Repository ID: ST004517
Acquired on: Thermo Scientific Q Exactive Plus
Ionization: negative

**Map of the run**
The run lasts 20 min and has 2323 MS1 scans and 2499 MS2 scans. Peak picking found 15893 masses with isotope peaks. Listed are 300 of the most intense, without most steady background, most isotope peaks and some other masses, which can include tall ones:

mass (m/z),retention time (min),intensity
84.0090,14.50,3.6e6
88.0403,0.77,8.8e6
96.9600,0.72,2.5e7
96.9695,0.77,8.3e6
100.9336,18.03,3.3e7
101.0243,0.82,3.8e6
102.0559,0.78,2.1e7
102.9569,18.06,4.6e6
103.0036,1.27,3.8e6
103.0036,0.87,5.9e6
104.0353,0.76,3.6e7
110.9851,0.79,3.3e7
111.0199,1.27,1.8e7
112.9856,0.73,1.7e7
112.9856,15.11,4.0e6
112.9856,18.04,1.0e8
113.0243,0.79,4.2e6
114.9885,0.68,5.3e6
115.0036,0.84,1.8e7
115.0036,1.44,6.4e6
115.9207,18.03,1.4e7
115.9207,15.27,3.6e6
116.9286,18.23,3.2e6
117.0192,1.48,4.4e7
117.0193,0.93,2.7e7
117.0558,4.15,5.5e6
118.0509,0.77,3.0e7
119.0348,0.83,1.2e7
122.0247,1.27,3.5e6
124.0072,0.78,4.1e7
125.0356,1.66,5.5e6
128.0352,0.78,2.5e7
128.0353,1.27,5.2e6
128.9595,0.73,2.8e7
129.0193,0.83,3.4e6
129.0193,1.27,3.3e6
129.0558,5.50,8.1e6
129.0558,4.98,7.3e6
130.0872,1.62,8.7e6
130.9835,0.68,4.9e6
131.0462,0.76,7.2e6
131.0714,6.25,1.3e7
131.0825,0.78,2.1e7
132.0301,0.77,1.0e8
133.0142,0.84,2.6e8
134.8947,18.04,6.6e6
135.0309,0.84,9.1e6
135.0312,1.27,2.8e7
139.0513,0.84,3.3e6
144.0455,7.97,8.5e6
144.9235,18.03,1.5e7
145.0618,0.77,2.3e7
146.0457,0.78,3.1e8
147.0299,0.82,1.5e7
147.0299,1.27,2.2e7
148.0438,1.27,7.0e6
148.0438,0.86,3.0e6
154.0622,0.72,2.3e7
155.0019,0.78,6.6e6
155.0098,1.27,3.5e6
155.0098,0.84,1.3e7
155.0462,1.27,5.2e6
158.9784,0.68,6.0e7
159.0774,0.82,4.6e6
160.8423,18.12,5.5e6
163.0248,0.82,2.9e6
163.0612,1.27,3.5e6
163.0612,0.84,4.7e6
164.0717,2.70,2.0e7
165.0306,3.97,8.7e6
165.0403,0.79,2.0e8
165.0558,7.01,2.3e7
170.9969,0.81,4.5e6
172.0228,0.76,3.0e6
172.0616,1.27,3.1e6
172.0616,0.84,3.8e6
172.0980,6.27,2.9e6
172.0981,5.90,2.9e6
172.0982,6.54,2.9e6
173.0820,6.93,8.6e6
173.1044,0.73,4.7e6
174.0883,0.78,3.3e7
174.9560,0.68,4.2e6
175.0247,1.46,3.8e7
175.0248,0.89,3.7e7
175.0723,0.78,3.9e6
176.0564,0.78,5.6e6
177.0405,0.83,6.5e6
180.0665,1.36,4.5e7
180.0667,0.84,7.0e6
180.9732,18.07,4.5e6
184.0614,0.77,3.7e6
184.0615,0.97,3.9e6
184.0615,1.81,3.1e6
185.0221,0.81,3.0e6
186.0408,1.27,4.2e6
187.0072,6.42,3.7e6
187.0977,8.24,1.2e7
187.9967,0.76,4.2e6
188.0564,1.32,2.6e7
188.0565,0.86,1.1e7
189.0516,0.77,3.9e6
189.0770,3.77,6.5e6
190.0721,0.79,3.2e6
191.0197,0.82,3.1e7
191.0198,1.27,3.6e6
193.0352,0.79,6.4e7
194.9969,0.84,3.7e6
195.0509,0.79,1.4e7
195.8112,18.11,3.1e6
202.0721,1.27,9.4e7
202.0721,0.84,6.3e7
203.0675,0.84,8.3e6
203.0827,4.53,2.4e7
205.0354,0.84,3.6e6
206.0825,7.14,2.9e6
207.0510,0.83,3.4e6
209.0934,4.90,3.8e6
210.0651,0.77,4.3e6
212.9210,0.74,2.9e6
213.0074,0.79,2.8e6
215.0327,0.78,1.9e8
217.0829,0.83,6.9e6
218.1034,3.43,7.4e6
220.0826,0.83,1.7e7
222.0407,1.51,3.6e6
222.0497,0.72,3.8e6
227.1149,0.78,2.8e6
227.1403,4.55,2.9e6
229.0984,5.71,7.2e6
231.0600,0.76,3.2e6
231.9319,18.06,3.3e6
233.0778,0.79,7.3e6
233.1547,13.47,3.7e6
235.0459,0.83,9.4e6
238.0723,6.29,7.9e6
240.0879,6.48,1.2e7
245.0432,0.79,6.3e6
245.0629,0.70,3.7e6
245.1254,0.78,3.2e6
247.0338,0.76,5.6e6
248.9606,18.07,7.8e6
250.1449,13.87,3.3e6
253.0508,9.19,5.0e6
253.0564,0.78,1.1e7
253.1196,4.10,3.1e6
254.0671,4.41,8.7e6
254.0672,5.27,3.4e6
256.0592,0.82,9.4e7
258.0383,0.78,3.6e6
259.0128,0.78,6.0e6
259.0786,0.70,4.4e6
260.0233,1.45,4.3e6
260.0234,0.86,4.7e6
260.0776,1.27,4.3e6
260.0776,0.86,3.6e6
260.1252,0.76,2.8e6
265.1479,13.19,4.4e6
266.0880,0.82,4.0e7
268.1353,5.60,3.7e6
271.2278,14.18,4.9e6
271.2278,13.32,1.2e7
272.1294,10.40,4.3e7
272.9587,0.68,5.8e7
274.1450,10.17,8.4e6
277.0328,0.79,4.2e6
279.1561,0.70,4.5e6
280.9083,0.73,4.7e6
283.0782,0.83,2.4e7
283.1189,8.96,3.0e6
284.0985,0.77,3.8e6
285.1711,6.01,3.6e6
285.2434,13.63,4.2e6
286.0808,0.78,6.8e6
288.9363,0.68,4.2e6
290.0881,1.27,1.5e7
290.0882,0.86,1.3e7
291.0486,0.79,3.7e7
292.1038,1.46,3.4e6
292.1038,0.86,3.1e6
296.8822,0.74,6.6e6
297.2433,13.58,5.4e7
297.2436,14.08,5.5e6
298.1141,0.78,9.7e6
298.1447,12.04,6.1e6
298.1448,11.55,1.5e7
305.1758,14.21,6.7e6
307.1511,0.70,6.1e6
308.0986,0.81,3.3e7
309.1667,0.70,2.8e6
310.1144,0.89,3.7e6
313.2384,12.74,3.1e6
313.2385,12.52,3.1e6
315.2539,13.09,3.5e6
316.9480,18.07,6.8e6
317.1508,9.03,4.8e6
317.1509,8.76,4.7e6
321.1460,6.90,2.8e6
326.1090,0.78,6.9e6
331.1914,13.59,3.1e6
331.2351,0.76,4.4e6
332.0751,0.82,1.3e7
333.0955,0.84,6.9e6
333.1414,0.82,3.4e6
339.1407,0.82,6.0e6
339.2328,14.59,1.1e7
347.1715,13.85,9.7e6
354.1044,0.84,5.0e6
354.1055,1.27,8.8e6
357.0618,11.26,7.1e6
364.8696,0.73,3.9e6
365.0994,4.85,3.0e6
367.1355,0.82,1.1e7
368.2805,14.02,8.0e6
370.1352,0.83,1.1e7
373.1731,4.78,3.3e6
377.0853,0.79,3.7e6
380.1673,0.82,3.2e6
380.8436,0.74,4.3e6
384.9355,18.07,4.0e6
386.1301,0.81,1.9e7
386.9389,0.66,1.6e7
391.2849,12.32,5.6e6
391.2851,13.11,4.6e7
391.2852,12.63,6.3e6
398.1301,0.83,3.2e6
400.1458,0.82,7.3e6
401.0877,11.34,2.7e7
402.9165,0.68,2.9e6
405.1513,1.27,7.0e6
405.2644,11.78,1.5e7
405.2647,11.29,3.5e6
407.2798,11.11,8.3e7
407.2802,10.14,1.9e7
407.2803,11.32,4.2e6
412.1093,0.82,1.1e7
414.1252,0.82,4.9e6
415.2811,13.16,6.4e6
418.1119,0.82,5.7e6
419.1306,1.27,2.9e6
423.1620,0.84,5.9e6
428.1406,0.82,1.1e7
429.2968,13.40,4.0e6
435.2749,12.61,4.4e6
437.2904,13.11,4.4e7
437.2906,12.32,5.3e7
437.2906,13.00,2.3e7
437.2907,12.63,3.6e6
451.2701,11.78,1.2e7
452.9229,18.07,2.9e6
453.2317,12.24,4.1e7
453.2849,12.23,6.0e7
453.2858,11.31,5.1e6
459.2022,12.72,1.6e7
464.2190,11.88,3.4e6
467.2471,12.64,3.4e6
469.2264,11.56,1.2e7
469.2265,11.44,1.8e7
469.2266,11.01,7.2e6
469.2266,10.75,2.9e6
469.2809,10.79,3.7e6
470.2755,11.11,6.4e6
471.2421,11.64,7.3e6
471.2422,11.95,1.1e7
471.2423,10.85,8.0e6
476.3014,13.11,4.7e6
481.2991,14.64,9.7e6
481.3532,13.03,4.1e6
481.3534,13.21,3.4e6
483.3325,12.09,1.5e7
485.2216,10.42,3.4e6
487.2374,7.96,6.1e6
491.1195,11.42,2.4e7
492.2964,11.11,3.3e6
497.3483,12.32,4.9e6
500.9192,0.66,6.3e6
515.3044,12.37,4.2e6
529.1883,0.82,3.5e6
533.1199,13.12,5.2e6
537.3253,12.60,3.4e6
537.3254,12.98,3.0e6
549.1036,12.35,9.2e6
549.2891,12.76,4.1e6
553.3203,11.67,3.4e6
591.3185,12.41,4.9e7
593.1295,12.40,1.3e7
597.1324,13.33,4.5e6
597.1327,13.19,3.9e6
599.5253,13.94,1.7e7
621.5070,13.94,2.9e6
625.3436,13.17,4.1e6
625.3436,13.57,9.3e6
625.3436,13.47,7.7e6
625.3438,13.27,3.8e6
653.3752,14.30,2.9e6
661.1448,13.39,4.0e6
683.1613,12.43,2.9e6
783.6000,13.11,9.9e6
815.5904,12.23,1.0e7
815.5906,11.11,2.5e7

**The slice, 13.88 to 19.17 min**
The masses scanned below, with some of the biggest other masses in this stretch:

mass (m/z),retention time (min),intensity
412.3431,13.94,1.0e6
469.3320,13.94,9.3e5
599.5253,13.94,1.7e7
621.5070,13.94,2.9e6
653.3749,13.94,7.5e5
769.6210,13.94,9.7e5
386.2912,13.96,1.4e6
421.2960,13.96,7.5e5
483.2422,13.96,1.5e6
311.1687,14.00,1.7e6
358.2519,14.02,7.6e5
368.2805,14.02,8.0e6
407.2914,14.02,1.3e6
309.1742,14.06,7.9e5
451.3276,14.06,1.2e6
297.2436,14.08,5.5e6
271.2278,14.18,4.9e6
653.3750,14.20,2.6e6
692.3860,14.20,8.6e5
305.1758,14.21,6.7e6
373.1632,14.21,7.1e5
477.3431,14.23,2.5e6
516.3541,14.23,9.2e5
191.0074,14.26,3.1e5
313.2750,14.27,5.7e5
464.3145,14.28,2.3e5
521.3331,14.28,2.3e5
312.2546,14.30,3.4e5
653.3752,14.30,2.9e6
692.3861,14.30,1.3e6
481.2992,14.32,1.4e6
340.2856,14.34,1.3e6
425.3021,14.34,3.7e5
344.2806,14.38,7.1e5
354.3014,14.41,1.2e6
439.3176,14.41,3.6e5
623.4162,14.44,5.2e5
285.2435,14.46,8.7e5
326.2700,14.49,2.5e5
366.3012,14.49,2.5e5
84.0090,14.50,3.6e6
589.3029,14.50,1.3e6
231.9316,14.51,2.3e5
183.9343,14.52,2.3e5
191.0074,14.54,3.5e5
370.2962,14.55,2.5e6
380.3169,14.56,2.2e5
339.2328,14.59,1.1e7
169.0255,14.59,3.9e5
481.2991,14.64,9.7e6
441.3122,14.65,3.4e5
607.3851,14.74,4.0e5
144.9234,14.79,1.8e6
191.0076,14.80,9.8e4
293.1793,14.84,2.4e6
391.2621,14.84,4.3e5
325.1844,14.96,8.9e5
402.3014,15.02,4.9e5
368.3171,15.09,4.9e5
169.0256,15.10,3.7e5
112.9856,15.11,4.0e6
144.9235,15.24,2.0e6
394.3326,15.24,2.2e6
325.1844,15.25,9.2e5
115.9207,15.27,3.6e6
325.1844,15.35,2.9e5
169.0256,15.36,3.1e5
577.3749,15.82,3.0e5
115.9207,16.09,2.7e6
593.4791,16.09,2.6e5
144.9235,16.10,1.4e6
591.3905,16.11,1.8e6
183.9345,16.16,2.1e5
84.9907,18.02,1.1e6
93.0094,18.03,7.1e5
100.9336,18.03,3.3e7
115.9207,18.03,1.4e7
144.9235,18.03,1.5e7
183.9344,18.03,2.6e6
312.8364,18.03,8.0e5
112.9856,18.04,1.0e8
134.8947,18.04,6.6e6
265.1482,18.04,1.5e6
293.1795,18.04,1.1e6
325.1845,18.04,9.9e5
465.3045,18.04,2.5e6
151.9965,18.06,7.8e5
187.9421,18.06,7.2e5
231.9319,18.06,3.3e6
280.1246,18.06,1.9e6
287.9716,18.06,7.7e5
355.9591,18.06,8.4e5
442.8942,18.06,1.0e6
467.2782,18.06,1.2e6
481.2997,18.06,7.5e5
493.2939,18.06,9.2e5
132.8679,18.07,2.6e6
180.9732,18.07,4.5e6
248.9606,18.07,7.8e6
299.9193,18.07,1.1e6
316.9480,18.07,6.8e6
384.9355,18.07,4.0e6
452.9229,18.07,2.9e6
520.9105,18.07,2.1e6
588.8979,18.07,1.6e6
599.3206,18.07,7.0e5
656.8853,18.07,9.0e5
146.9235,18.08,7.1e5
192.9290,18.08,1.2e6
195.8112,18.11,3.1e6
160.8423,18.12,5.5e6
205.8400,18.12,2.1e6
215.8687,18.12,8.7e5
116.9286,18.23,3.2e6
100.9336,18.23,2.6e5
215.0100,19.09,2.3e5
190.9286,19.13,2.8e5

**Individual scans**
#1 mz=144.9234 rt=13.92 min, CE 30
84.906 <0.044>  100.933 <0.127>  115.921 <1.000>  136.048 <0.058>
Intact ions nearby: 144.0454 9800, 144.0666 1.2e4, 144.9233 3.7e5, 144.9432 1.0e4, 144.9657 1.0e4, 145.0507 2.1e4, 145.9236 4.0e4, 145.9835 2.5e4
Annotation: Reads as inorganic or metal-containing ion.

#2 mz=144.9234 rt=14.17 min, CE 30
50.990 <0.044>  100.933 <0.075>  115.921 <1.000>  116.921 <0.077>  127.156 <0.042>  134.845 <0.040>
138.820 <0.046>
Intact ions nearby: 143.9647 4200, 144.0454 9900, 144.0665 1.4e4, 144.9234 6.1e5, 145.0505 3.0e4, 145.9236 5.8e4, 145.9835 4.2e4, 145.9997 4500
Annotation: Probably not a sample metabolite as such: iron adduct ion, FeC2HO4-. This scan alone may not settle the call.

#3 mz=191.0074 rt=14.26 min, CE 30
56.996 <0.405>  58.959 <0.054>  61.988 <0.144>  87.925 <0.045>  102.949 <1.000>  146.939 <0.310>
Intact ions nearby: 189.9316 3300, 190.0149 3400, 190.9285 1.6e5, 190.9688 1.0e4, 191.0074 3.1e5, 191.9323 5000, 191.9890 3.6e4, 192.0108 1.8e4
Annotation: Best ion formula, uncertain: C6H4N2NaO4-. Another ion of the same compound would help confirm this. Much of the strong signal is not assigned to this ion.

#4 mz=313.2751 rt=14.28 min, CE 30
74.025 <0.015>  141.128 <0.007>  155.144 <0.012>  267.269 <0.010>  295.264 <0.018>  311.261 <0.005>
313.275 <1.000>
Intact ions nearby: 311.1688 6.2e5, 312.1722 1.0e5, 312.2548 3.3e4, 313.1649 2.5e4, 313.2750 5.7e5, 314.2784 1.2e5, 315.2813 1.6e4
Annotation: The ion is C19H37O3-. Likely class: Fatty Acyls.
Peak formulas, by exact mass: 313.275: C19H37O3- precursor; 295.264: C19H35O2- (H2O lost); 267.269: C18H35O- (CH2O2 lost); 155.144: C10H19O-; 141.128: C9H17O-

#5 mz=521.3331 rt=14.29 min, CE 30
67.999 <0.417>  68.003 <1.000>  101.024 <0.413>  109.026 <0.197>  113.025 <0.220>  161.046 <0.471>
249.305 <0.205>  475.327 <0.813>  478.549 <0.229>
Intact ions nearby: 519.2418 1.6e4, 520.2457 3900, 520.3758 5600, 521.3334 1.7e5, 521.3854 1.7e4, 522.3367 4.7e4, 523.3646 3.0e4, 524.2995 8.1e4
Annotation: Best ion formula, uncertain: C26H49O10-. Much of the strong signal is not assigned to this ion.

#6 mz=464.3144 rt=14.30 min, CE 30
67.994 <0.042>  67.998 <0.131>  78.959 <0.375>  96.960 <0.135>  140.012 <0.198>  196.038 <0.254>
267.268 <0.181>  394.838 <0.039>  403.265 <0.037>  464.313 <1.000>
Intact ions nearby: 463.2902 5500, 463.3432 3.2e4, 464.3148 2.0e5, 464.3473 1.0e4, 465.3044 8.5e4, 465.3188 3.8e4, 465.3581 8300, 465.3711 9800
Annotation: The ion is C23H47NO6P-. Likely class: Glycerophospholipids.
Peak formulas, by exact mass: 464.313: C23H47NO6P- precursor; 267.268: C18H35O-; 196.038: C5H11NO5P-; 140.012: C2H7NO4P-; 78.959: O3P-

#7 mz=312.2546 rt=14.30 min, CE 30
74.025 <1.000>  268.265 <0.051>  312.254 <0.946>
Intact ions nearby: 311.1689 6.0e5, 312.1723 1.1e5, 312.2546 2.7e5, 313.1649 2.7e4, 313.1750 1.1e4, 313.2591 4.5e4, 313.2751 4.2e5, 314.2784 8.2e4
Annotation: N-palmitoylglycine, CCCCCCCCCCCCCCCC(=O)NCC(=O)O or a close isomer (C18H35NO3, [M-H]-). Likely class: Carboxylic acids and derivatives.
Peak formulas, by exact mass: 312.254: C18H34NO3- precursor; 268.265: C17H34NO- (CO2 lost); 74.025: C2H4NO2-

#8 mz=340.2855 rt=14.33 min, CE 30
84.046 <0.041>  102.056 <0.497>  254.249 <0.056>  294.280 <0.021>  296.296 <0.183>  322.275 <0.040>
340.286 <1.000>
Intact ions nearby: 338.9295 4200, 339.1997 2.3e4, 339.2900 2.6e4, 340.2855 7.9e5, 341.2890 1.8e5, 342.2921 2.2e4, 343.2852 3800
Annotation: The ion is C20H38NO3-.
Peak formulas, by exact mass: 340.286: C20H38NO3- precursor; 322.275: C20H36NO2- (H2O lost); 296.296: C19H38NO- (CO2 lost); 294.280: C19H36NO- (CH2O2 lost); 254.249: C16H32NO- (C4H6O2 lost); 102.056: C4H8NO2-; 84.046: C4H6NO-

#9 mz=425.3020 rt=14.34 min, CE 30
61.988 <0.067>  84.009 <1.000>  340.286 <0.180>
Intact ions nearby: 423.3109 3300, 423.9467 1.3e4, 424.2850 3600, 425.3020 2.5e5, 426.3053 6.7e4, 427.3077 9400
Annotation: Candidate ion formulas, none certain: C23H41N2O5-, score 0.87. The first would be C23H42N2O5 as [M-H]-. If C23H41N2O5-: assigned product ions: 340.286 C20H38NO3-, 84.009 C3H2NO2-. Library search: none.

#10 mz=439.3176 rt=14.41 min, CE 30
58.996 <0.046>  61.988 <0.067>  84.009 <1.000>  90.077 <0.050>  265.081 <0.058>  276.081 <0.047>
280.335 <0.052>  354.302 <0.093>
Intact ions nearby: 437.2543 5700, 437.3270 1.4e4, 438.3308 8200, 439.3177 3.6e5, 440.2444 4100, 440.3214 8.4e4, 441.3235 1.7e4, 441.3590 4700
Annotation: Candidate ion formulas, none certain: C24H43N2O5-, score 0.80. The first would be C24H44N2O5 as [M-H]-. If C24H43N2O5-: fragments: 354.302 C21H40NO3-, 84.009 C3H2NO2-. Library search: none.

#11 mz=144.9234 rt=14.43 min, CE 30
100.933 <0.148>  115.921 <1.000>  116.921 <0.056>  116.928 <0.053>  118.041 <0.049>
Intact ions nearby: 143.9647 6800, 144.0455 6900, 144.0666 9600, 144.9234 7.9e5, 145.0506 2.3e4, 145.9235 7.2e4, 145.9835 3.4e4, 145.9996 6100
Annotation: Reads as inorganic or metal-containing ion. This scan alone may not settle the call.

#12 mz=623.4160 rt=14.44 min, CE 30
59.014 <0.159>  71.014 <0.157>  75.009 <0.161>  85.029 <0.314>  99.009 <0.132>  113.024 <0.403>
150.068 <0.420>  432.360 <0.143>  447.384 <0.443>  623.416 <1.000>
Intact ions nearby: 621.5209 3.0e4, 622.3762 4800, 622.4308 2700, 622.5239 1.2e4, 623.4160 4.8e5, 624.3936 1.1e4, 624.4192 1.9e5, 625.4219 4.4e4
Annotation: C35H59O9-; most likely C35H60O9 as [M-H]-. No structure assigned. Likely class: Prenol lipids.
Peak formulas, by exact mass: 623.416: C35H59O9- precursor; 447.384: C29H51O3-; 432.360: C28H48O3-•; 150.068: C9H10O2-•; 113.024: C5H5O3-; 99.009: C4H3O3-; 85.029: C4H5O2-; 75.009: C2H3O3-; 71.014: C3H3O2-; 59.014: C2H3O2-

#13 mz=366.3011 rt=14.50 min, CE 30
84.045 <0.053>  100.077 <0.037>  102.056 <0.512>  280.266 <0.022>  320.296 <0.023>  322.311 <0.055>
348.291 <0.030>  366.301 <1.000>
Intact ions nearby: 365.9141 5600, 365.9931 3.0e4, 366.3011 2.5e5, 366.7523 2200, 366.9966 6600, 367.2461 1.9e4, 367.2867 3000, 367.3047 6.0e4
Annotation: Tentatively the lipid FA 18:1 amide of gamma-aminobutyric acid (C22H41NO3, [M-H]-).
Peak formulas, by exact mass: 366.301: C22H40NO3- precursor; 348.291: C22H38NO2- (H2O lost); 322.311: C21H40NO- (CO2 lost); 320.296: C21H38NO- (CH2O2 lost); 102.056: C4H8NO2-; 100.077: C5H10NO-; 84.045: C4H6NO-

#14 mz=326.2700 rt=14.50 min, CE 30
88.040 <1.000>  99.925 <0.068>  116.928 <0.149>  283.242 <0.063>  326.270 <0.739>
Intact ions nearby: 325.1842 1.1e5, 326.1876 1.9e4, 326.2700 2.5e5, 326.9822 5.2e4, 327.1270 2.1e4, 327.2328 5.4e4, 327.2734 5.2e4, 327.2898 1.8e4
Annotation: [M-H]- of C19H37NO3; a weak lead is Ala-C16:0, CCCCCCCCCCCCCCCC(=O)NC(C)C(=O)O or something close to it.
Peak formulas, by exact mass: 326.270: C19H36NO3- precursor; 88.040: C3H6NO2-

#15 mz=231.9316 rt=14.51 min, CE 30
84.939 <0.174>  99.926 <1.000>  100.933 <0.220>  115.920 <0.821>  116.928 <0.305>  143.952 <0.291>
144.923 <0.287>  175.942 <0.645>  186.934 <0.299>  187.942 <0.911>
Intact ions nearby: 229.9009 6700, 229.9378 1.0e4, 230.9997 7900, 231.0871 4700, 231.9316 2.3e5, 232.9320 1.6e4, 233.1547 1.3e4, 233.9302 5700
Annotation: Reads as inorganic or metal-containing ion.

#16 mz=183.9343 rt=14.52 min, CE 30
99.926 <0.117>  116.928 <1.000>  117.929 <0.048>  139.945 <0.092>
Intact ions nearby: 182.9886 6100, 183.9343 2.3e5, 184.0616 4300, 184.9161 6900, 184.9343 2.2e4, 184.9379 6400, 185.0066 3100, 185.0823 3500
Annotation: Reads as inorganic or metal-containing ion.

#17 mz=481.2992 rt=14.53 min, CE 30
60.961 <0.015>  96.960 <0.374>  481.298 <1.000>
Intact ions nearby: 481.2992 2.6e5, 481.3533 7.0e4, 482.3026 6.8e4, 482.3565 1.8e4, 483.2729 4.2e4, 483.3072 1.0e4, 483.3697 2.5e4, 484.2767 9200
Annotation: C27H45O5S-; most likely C27H46O5S as [M-H]-. No structure assigned. Likely class: Steroids and steroid derivatives.
Peak formulas, by exact mass: 481.298: C27H45O5S- precursor; 96.960: HO4S-
Chance of each structure for C27H46O5S [M-H]-: larsucosterol, CC(CCCC(C)(C)O)C1CCC2C3CC=C4CC(OS(=O)(=O)O)CCC4(C)C3CCC12C: 34%; hydroxycholesterol 24-sulfate, CC(C)C(CCC(C)C1CCC2C3CC=C4CC(O)CCC4(C)C3CCC12C)OS(=O)(=O)O: 9%; hydroxycholesterol 3-sulfate, CC(C)C(O)CCC(C)C1CCC2C3CC=C4CC(OS(=O)(=O)O)CCC4(C)C3CCC12C: 9%; CC(C)CCCC(C)C1CCC2C3CC4OC45CC(OS(=O)(=O)O)CCC5(C)C3CCC12C: 4%; 26-hydroxycholesterol 3-sulfate, CC(CO)CCCC(C)C1CCC2C3CC=C4CC(OS(=O)(=O)O)CCC4(C)C3CCC12C: 4%; something else: 40%

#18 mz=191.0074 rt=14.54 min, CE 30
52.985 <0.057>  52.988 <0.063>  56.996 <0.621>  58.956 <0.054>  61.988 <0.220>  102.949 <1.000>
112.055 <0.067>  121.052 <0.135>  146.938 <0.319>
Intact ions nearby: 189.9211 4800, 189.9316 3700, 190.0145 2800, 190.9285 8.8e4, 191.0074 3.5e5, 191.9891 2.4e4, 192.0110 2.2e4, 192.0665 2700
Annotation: Best ion formula, uncertain: C6H4N2NaO4-. Another ion of the same compound would help confirm this. Much of the strong signal is not assigned to this ion.

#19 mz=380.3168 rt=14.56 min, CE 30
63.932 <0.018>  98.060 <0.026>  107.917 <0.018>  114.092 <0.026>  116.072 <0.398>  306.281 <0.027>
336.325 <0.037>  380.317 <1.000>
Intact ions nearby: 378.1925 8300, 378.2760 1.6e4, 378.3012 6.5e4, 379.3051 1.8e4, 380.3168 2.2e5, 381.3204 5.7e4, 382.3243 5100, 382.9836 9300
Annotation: Tentatively the lipid FA 18:1 amide of valine (C23H43NO3, [M-H]-).
Peak formulas, by exact mass: 380.317: C23H42NO3- precursor; 306.281: C20H36NO- (C3H6O2 lost); 116.072: C5H10NO2-; 114.092: C6H12NO-; 98.060: C5H8NO-

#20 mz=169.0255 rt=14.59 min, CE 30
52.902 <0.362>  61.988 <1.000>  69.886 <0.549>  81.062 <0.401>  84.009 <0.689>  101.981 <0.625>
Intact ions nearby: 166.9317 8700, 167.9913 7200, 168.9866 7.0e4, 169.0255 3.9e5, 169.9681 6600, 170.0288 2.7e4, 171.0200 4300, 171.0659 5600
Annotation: Best ion formula, uncertain: C6H5N2O4-. Much of the strong signal is not assigned to this ion.

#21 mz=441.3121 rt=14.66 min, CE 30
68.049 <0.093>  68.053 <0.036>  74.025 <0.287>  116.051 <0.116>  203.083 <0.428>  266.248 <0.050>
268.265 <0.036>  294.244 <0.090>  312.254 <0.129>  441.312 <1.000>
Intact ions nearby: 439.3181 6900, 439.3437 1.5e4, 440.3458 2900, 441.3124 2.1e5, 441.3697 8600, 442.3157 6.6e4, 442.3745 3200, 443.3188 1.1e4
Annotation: C16:0 N-Acyl Tryptophan, CCCCCCCCCCCCCCCC(=O)NC(Cc1c[nH]c2ccccc12)C(=O)O or a close isomer (C27H42N2O3, [M-H]-). Likely class: Carboxylic acids and derivatives.
Peak formulas, by exact mass: 441.312: C27H41N2O3- precursor; 312.254: C18H34NO3-; 294.244: C18H32NO2-; 268.265: C17H34NO-; 266.248: C17H32NO-; 203.083: C11H11N2O2-; 116.051: C8H6N-; 74.025: C2H4NO2-
Chance of each structure for C27H42N2O3 [M-H]-: C16:0 N-Acyl Tryptophan, CCCCCCCCCCCCCCCC(=O)NC(Cc1c[nH]c2ccccc12)C(=O)O: 45%; something else: 55%

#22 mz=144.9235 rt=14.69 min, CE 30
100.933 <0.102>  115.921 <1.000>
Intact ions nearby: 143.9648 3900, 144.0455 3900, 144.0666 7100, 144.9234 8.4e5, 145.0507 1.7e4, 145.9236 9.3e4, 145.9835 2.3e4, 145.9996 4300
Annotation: Reads as inorganic or metal-containing ion. This scan alone may not settle the call.

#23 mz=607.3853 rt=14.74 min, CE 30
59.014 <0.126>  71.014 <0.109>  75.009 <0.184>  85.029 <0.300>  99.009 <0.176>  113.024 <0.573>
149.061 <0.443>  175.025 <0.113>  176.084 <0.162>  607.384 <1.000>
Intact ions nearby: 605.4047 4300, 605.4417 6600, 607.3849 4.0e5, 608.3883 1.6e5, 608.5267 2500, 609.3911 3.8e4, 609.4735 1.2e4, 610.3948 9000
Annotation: C34H55O9-; most likely C34H56O9 as [M-H]-. No structure assigned.
Peak formulas, by exact mass: 607.384: C34H55O9- precursor; 176.084: C11H12O2-•; 175.025: C6H7O6-; 149.061: C9H9O2-; 113.024: C5H5O3-; 99.009: C4H3O3-; 85.029: C4H5O2-; 75.009: C2H3O3-; 71.014: C3H3O2-; 59.014: C2H3O2-

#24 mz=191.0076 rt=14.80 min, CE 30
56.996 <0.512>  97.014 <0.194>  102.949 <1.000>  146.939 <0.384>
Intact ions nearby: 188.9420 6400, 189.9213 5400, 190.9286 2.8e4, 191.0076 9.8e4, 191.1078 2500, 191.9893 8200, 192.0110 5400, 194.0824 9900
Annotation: The ion is C6H4N2NaO4-. Another ion of the same compound would help confirm this. Much of the strong signal is not assigned to this ion.

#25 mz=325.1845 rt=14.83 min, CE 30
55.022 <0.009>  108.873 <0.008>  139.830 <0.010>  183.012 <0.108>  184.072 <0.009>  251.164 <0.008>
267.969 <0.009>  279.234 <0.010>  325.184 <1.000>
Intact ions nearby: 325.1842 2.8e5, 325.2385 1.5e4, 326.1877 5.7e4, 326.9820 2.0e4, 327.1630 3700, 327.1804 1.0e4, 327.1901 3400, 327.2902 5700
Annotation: [M-H]- of C18H30O3S; a weak lead is Dodecylbenzenesulfonic acid, CCCCCCCCCCCCc1ccc(S(=O)(=O)O)cc1 or something close to it. Likely class: Benzene and substituted derivatives.
Peak formulas, by exact mass: 325.184: C18H29O3S- precursor; 183.012: C8H7O3S-

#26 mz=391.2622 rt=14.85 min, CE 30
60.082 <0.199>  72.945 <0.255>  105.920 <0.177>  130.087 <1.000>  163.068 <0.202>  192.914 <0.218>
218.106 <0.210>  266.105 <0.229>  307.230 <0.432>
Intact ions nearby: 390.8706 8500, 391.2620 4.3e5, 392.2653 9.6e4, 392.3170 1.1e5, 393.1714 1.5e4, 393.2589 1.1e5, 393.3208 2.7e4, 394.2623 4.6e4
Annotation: No formula scored well. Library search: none.

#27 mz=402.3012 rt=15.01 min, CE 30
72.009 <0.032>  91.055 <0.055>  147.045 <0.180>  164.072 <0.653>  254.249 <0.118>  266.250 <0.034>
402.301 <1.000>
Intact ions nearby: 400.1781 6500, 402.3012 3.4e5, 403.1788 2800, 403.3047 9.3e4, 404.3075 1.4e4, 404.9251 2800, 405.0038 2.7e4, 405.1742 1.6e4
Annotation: Phe-C16:0, CCCCCCCCCCCCCCCC(=O)NC(Cc1ccccc1)C(=O)O or a close isomer (C25H41NO3, [M-H]-). Likely class: Carboxylic acids and derivatives.
Peak formulas, by exact mass: 402.301: C25H40NO3- precursor; 254.249: C16H32NO-; 164.072: C9H10NO2-; 147.045: C9H7O2-; 91.055: C7H7-; 72.009: C2H2NO2-

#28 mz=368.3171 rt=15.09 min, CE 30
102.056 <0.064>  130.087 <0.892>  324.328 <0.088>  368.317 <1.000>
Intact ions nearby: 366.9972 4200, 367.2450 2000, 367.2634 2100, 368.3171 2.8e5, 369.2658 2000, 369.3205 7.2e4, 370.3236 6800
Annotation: C22H42NO3-; most likely C22H43NO3 as [M-H]-. No structure assigned. Likely class: Carboxylic acids and derivatives.
Peak formulas, by exact mass: 368.317: C22H42NO3- precursor; 324.328: C21H42NO- (CO2 lost); 130.087: C6H12NO2-; 102.056: C4H8NO2-

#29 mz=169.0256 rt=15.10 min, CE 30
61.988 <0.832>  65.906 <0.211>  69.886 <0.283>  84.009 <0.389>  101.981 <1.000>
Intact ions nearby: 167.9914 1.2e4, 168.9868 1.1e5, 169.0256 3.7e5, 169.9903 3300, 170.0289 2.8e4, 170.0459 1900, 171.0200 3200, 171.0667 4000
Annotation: Best ion formula, uncertain: C6H5N2O4-. Much of the strong signal is not assigned to this ion.

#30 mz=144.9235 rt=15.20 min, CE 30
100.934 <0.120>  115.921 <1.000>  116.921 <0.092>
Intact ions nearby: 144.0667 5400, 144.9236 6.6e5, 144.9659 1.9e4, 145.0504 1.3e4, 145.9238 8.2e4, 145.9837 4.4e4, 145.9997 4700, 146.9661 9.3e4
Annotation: Reads as inorganic or metal-containing ion. This scan alone may not settle the call.

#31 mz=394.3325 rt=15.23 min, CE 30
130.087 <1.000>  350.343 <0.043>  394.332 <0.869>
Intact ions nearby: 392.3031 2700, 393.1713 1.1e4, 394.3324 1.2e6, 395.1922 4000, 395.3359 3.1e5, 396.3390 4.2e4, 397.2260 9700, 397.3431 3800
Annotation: C24H44NO3-; most likely C24H45NO3 as [M-H]-. No structure assigned. Likely class: Carboxylic acids and derivatives.
Peak formulas, by exact mass: 394.332: C24H44NO3- precursor; 350.343: C23H44NO- (CO2 lost); 130.087: C6H12NO2-

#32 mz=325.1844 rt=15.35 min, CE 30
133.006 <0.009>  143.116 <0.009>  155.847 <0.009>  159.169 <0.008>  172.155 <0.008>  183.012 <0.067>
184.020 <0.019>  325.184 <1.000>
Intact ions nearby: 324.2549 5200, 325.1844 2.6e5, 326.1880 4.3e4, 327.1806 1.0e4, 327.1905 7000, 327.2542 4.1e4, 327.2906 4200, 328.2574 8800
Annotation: [M-H]- of C18H30O3S; a weak lead is Dodecylbenzenesulfonic acid, CCCCCCCCCCCCc1ccc(S(=O)(=O)O)cc1 or something close to it. Likely class: Benzene and substituted derivatives.
Peak formulas, by exact mass: 325.184: C18H29O3S- precursor; 184.020: C8H8O3S-•; 183.012: C8H7O3S-

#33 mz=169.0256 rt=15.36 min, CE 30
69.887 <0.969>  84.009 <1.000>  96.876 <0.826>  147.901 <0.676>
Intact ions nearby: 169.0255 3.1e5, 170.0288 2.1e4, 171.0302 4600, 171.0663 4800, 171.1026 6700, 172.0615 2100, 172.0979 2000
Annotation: The ion is C6H5N2O4-. Much of the strong signal is not assigned to this ion.

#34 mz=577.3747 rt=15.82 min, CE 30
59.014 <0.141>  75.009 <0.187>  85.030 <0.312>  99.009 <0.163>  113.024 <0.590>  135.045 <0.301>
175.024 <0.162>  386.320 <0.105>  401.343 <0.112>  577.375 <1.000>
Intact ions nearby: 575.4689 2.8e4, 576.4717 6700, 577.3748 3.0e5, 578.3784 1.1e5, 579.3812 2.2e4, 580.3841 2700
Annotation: C33H53O8-; most likely C33H54O8 as [M-H]-. No structure assigned.
Peak formulas, by exact mass: 577.375: C33H53O8- precursor; 401.343: C27H45O2-; 386.320: C26H42O2-•; 175.024: C6H7O6-; 135.045: C8H7O2-; 113.024: C5H5O3-; 99.009: C4H3O3-; 85.030: C4H5O2-; 75.009: C2H3O3-; 59.014: C2H3O2-

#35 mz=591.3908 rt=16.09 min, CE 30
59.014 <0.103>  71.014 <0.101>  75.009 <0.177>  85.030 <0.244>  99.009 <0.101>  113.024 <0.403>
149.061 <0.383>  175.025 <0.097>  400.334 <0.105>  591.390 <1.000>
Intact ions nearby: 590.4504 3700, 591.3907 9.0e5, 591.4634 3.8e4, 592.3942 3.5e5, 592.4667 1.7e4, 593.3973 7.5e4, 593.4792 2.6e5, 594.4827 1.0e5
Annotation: The ion is C34H55O8-. Likely class: Prenol lipids.
Peak formulas, by exact mass: 591.390: C34H55O8- precursor; 400.334: C27H44O2-•; 175.025: C6H7O6-; 149.061: C9H9O2-; 113.024: C5H5O3-; 99.009: C4H3O3-; 85.030: C4H5O2-; 75.009: C2H3O3-; 71.014: C3H3O2-; 59.014: C2H3O2-

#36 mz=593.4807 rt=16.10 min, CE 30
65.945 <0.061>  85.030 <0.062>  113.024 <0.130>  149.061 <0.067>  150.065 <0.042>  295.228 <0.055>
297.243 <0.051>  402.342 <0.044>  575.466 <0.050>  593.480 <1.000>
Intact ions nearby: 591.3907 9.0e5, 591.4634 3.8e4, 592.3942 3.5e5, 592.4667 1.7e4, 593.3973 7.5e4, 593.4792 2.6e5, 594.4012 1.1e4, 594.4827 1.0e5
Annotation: C36H65O6-; most likely C36H66O6 as [M-H]-. No structure assigned. Likely class: Fatty Acyls. This scan alone may not settle the call.
Peak formulas, by exact mass: 593.480: C36H65O6- precursor; 575.466: C36H63O5- (H2O lost); 297.243: C18H33O3-; 295.228: C18H31O3-; 149.061: C9H9O2-; 113.024: C5H5O3-; 85.030: C4H5O2-

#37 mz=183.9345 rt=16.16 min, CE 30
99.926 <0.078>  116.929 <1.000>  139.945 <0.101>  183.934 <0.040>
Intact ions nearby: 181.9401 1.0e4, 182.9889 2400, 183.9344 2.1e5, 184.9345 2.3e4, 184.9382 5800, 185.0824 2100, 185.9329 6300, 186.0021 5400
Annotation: Reads as inorganic or metal-containing ion.

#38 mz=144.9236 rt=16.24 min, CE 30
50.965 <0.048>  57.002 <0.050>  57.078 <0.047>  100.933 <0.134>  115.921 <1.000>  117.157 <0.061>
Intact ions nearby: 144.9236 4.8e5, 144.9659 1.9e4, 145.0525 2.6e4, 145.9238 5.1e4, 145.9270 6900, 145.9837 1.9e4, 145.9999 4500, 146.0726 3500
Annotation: Probably not a sample metabolite as such: chromium adduct ion, CrCHO5-.

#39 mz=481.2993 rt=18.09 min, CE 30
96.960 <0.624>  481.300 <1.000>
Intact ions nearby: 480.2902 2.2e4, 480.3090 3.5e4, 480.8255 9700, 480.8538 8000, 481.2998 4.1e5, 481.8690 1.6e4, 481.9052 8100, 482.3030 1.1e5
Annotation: C27H45O5S-; most likely C27H46O5S as [M-H]-. No structure assigned. Likely class: Steroids and steroid derivatives.
Peak formulas, by exact mass: 481.300: C27H45O5S- precursor; 96.960: HO4S-
Chance of each structure for C27H46O5S [M-H]-: larsucosterol, CC(CCCC(C)(C)O)C1CCC2C3CC=C4CC(OS(=O)(=O)O)CCC4(C)C3CCC12C: 44%; hydroxycholesterol 24-sulfate, CC(C)C(CCC(C)C1CCC2C3CC=C4CC(O)CCC4(C)C3CCC12C)OS(=O)(=O)O: 8%; hydroxycholesterol 3-sulfate, CC(C)C(O)CCC(C)C1CCC2C3CC=C4CC(OS(=O)(=O)O)CCC4(C)C3CCC12C: 7%; 26-hydroxycholesterol 3-sulfate, CC(CO)CCCC(C)C1CCC2C3CC=C4CC(OS(=O)(=O)O)CCC4(C)C3CCC12C: 4%; CC(C)CCCC(C)C1CCC2C3CC4OC45CC(OS(=O)(=O)O)CCC5(C)C3CCC12C: 3%; something else: 34%

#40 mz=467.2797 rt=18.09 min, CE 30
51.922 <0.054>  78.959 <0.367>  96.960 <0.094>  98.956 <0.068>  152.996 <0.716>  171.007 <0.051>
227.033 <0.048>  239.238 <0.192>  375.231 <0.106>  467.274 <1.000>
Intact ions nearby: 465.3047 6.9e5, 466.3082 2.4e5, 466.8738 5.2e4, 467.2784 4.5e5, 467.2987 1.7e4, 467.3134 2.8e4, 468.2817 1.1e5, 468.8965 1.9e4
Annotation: C22H45O8P, [M-H]-: LPG O-16:1 or an isomer (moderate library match). Double-bond position and branching are not determined. Compound class: ether lysophosphatidylglycerol.
Peak formulas, by exact mass: 467.274: C22H44O8P- precursor; 375.231: C19H36O5P- (C3H8O3 lost); 239.238: C16H31O-; 227.033: C6H12O7P-; 171.007: C3H8O6P-; 152.996: C3H6O5P-; 78.959: O3P-

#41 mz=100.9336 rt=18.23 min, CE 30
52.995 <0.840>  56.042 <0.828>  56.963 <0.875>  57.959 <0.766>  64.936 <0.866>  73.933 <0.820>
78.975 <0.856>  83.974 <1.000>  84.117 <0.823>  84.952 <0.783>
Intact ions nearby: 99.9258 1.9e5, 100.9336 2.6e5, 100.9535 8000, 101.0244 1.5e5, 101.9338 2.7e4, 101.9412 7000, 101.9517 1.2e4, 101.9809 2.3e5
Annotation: Reads as inorganic or metal-containing ion.

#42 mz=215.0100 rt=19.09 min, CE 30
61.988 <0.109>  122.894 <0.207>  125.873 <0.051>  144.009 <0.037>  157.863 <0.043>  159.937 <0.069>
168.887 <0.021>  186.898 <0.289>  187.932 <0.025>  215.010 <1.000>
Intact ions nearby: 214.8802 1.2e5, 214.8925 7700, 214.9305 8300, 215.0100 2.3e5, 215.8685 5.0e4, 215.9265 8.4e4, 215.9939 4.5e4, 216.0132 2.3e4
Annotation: Reads as inorganic or metal-containing ion.

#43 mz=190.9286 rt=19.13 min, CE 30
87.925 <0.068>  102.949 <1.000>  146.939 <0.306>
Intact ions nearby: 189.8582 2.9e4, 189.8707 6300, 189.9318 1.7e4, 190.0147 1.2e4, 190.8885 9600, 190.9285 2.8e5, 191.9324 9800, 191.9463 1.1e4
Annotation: Reads as inorganic or metal-containing ion.

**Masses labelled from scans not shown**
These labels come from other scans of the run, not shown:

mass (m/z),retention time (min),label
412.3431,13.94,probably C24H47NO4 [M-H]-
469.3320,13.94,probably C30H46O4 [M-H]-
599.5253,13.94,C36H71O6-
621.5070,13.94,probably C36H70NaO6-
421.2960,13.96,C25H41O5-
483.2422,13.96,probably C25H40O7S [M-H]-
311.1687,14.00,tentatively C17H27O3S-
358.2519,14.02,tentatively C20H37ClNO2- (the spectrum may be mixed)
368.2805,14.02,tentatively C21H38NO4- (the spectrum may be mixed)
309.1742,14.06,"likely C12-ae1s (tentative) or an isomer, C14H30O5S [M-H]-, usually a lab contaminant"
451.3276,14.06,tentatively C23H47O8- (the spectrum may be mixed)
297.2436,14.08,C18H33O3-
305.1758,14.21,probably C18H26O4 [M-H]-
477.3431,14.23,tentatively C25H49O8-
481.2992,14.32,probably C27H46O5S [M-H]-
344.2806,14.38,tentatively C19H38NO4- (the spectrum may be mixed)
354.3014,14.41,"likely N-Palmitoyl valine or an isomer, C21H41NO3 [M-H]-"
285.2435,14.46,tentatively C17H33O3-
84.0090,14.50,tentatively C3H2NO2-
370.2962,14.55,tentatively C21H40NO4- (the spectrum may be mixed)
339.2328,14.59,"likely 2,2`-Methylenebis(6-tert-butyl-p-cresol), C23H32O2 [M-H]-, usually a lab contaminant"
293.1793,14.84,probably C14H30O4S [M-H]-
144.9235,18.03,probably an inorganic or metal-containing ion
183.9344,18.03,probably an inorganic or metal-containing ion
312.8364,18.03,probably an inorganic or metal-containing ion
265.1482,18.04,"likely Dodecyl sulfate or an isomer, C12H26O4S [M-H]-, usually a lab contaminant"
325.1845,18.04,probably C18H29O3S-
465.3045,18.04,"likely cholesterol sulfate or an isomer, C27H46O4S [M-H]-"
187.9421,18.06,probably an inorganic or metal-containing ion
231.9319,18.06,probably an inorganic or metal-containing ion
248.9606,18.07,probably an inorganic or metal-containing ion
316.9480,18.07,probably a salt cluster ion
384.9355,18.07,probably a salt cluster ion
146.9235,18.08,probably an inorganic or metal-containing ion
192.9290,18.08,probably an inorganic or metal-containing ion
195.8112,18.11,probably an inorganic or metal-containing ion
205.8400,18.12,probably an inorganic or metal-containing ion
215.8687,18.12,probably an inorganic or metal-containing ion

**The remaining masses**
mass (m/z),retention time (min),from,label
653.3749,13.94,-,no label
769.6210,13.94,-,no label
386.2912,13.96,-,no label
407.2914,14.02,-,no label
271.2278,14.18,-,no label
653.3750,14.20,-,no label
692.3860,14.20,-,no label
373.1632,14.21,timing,probably [M-H+HCOONa]- of the molecule that gives 305.1758 (C18H26O4)
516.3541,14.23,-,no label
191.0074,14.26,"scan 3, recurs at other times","tentatively C6H4N2NaO4- (the spectrum may be mixed) (perhaps background, or a peak's tail)"
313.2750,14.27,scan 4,C19H37O3-
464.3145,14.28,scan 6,C23H47NO6P-
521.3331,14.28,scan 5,tentatively C26H49O10- (the spectrum may be mixed)
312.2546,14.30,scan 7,"N-palmitoylglycine or an isomer, C18H35NO3 [M-H]-"
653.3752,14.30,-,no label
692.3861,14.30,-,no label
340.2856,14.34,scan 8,C20H38NO3-
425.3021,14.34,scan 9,no label
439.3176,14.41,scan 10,no label
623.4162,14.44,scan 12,probably C35H60O9 [M-H]-
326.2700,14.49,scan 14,"tentatively Ala-C16:0 or an isomer, C19H37NO3 [M-H]-"
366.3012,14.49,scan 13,"tentatively FA 18:1 amide of gamma-aminobutyric acid, C22H41NO3 [M-H]-"
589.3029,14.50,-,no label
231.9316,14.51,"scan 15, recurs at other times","probably an inorganic or metal-containing ion (perhaps background, or a peak's tail)"
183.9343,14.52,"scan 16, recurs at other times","probably an inorganic or metal-containing ion (perhaps background, or a peak's tail)"
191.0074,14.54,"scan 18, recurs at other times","tentatively C6H4N2NaO4- (the spectrum may be mixed) (perhaps background, or a peak's tail)"
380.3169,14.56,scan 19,"tentatively FA 18:1 amide of valine, C23H43NO3 [M-H]-"
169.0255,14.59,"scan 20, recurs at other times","tentatively C6H5N2O4- (the spectrum may be mixed) (perhaps background, or a peak's tail)"
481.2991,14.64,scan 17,probably C27H46O5S [M-H]-
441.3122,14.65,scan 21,"C16:0 N-Acyl Tryptophan or an isomer, C27H42N2O3 [M-H]-"
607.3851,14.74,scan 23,probably C34H56O9 [M-H]-
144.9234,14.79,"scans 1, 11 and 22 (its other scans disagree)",probably an inorganic or metal-containing ion
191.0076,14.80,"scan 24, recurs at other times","probably C6H4N2NaO4- (the spectrum may be mixed) (perhaps background, or a peak's tail)"
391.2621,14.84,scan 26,no label
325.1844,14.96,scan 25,"tentatively Dodecylbenzenesulfonic acid or an isomer, C18H30O3S [M-H]-, usually a lab contaminant"
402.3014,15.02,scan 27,"Phe-C16:0 or an isomer, C25H41NO3 [M-H]-"
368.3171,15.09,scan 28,probably C22H43NO3 [M-H]-
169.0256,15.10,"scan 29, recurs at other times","tentatively C6H5N2O4- (the spectrum may be mixed) (perhaps background, or a peak's tail)"
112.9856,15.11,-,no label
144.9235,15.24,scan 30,probably an inorganic or metal-containing ion
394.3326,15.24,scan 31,probably C24H45NO3 [M-H]-
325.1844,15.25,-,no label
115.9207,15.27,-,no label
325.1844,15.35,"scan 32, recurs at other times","tentatively Dodecylbenzenesulfonic acid or an isomer, C18H30O3S [M-H]-, usually a lab contaminant (perhaps background, or a peak's tail)"
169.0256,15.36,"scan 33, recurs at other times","probably C6H5N2O4- (the spectrum may be mixed) (perhaps background, or a peak's tail)"
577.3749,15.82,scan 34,probably C33H54O8 [M-H]-
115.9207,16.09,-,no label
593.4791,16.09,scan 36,probably C36H66O6 [M-H]-
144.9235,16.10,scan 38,probably a chromium adduct ion
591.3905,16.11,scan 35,C34H55O8-
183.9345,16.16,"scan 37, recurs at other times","probably an inorganic or metal-containing ion (perhaps background, or a peak's tail)"
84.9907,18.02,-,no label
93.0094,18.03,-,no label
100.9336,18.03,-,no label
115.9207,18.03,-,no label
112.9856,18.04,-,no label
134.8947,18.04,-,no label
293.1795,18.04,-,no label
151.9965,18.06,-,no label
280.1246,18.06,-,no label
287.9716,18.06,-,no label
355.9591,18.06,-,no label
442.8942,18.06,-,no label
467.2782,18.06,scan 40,"tentatively LPG O-16:1 or an isomer, C22H45O8P [M-H]-"
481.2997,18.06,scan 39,probably C27H46O5S [M-H]-
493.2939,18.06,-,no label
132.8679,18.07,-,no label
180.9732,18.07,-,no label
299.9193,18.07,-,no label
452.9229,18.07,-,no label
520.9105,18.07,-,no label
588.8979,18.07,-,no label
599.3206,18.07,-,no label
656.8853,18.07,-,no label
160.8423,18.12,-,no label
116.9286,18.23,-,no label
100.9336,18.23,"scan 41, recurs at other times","probably an inorganic or metal-containing ion (perhaps background, or a peak's tail)"
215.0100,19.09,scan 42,probably an inorganic or metal-containing ion
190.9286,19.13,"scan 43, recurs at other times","probably an inorganic or metal-containing ion (perhaps background, or a peak's tail)"

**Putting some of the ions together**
- At 14.21 min, 2 masses probably come from one molecule, C18H26O4: 305.1758 [M-H]- and 373.1632 [M-H+HCOONa]-.